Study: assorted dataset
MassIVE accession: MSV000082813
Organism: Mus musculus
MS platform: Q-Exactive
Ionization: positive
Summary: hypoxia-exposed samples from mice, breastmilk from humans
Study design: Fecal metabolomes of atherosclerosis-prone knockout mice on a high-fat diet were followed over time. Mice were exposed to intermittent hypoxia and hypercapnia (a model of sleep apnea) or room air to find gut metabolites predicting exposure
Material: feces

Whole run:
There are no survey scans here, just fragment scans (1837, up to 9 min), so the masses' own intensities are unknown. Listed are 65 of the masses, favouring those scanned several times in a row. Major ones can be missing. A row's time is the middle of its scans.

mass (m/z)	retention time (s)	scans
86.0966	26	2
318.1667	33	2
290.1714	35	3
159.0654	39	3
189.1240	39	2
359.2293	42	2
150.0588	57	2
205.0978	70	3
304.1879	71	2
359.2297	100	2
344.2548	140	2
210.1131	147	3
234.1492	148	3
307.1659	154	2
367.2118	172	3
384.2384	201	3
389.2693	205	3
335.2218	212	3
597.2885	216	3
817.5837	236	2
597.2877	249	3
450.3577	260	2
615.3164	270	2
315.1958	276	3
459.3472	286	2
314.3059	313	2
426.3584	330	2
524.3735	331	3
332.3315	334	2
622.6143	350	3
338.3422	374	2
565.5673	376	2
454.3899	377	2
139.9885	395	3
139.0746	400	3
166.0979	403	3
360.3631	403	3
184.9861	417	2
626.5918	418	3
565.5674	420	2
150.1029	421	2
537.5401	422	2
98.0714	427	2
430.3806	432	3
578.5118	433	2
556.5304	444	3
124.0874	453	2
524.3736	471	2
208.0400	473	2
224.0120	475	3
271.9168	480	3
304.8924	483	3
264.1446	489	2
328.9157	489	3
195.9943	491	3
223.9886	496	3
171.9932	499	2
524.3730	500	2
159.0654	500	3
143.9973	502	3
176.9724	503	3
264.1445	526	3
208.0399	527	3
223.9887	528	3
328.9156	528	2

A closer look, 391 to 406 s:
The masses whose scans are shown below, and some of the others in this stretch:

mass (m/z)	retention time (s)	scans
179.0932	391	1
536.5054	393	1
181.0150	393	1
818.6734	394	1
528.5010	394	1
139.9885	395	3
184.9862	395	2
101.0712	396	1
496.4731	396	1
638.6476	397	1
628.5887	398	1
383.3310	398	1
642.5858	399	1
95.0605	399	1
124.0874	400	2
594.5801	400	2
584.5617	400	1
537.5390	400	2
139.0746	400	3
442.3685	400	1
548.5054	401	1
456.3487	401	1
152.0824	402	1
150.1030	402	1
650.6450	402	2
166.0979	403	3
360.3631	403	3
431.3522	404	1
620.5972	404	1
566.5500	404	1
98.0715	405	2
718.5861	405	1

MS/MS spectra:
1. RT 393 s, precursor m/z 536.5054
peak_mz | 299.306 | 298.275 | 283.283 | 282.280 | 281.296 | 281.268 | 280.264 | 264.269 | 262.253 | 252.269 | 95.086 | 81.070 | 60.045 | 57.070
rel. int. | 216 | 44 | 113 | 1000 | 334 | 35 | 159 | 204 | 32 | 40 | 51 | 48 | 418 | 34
Composition C34H66NO3+; not identified further.

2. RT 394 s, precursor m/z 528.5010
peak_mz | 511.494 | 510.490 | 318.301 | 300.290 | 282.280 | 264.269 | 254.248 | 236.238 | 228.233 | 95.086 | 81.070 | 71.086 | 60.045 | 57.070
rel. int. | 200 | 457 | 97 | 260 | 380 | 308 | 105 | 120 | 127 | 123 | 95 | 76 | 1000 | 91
Likely formula C32H65NO4 ([M+H]+, ion C32H66NO4+).

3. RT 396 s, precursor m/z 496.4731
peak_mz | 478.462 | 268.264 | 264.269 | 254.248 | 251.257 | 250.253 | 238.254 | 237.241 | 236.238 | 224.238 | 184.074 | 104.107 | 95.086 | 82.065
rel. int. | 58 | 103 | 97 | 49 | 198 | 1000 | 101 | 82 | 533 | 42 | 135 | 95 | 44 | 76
Likely formula C31H61NO3 ([M+H]+, ion C31H62NO3+).

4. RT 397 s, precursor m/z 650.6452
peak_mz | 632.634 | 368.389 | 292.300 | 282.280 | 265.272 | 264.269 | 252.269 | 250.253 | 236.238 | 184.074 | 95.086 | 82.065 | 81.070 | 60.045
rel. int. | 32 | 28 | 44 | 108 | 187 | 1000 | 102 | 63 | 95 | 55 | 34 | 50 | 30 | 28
The fragments point to ceramide: Cer 18:1;O2/24:0, C42H83NO3, [M+H]+.

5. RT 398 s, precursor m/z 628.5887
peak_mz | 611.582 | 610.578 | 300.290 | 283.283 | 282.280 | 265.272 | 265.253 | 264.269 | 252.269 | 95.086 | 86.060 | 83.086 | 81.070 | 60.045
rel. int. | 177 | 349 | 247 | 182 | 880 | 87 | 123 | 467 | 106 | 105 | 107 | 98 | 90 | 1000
Composition C38H78NO5+; not identified further.

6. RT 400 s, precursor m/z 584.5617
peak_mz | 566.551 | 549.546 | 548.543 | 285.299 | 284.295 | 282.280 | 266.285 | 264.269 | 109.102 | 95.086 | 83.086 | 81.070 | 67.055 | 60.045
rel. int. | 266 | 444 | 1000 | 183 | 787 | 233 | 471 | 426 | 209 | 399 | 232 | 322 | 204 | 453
Likely formula C36H73NO4 ([M+H]+, ion C36H74NO4+).

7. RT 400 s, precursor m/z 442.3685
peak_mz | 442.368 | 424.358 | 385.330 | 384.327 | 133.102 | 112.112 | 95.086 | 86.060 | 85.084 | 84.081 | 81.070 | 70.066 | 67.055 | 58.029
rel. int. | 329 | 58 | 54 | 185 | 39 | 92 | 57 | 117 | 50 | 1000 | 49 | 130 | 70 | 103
Likely formula C29H47NO2 ([M+H]+, ion C29H48NO2+).
Chance of each structure for C29H47NO2 [M+H]+:
  COC1CCC2(C)C(CCC3C4CCC5(CC(C)=C4CC32)OC2CC(C)CNC2C5C)C1, p=0.15
  CC(CC1CCCCN(C)C1=O)C1CCC2C3CC=C4CC(O)CCC4(C)C3CCC12C, p=0.10
  CCN1CCCC(CC(C)C2CCC3C4CC=C5CC(O)CCC5(C)C4CCC23C)C1=O, p=0.06
  CC1=C2CC3C(CCC4CC(C)CCC43C)C2CCC2(C1)OC1CC(C)CN(O)C1C2C, p=0.04
  CC(=O)OC1CCC2(C)C(=CCC3C2CCC2(C)C(C(C)C4CCC(C)CN4)CCC32)C1 (in silico), p=0.03
  other, p=0.62

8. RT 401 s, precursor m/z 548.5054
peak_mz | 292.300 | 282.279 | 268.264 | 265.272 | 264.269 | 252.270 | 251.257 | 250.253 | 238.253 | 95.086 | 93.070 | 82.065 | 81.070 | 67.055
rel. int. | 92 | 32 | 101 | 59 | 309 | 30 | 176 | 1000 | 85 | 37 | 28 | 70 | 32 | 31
[M+H]+ of Cer 35:3;O2, C35H65NO3 (rule-based lipid annotation). Sum composition; the individual chains are not resolved.

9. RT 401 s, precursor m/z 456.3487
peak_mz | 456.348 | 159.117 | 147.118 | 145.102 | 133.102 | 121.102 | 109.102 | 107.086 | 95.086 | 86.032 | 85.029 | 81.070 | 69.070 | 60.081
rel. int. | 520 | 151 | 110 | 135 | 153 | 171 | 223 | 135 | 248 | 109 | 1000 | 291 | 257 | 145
Composition C29H46NO3+; not identified further.

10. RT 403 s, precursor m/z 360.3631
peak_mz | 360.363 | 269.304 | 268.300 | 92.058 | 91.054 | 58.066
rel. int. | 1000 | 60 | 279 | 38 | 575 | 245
Composition C25H46N+; not identified further.

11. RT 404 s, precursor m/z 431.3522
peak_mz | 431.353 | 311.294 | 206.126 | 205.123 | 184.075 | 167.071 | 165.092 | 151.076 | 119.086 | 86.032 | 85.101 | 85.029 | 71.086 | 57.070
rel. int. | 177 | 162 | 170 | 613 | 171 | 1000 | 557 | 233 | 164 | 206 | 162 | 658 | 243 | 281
Best ion formula, uncertain: C28H47O3+.

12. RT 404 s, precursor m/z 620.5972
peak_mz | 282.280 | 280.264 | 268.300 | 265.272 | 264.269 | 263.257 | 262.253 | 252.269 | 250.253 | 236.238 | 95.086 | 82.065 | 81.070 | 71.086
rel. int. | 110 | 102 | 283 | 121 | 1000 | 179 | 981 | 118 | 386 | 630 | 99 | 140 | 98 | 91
ceramide; Cer 40:2;O2; C40H77NO3; [M+H]+.

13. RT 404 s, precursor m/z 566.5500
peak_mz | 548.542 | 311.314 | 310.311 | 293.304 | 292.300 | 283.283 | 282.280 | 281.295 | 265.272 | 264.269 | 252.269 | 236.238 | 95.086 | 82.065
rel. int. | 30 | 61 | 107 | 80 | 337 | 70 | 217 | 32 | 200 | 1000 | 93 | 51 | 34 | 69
Comes out with scan 6, and together they fit one molecule, C36H73NO4, as [M+H]+ there and [M+H-H2O]+ here. Going by this scan only: Lipid: Cer 36:1;O2 (C36H71NO3, [M+H]+).

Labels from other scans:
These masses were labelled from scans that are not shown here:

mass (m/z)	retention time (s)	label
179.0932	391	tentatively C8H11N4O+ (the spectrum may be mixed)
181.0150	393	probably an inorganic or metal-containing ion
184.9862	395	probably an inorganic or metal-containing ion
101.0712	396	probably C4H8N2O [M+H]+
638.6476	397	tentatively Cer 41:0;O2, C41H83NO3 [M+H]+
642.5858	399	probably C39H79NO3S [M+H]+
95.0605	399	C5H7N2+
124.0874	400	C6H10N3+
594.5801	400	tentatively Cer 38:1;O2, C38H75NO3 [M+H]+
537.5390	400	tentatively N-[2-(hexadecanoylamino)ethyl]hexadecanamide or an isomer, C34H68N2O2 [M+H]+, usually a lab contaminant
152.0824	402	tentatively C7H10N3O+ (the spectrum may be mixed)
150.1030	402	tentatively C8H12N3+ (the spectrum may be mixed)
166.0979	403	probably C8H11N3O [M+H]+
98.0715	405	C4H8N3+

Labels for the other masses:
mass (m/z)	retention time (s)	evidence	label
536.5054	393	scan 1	C34H66NO3+
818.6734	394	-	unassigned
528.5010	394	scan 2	probably C32H65NO4 [M+H]+
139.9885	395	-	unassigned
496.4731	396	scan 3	probably C31H61NO3 [M+H]+
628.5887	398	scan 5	C38H78NO5+
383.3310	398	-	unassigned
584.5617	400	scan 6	probably C36H73NO4 [M+H]+
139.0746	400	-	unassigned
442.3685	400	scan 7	probably C29H47NO2 [M+H]+
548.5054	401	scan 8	Cer 35:3;O2, C35H65NO3 [M+H]+
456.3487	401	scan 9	C29H46NO3+
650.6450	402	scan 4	Cer 18:1;O2/24:0, C42H83NO3 [M+H]+
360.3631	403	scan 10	C25H46N+
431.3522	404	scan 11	tentatively C28H47O3+
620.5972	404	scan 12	Cer 40:2;O2, C40H77NO3 [M+H]+
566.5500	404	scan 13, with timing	Cer 36:1;O2, C36H71NO3 [M+H]+, though it may just be [M+H-H2O]+ of the molecule that gives 584.5617 (C36H73NO4)
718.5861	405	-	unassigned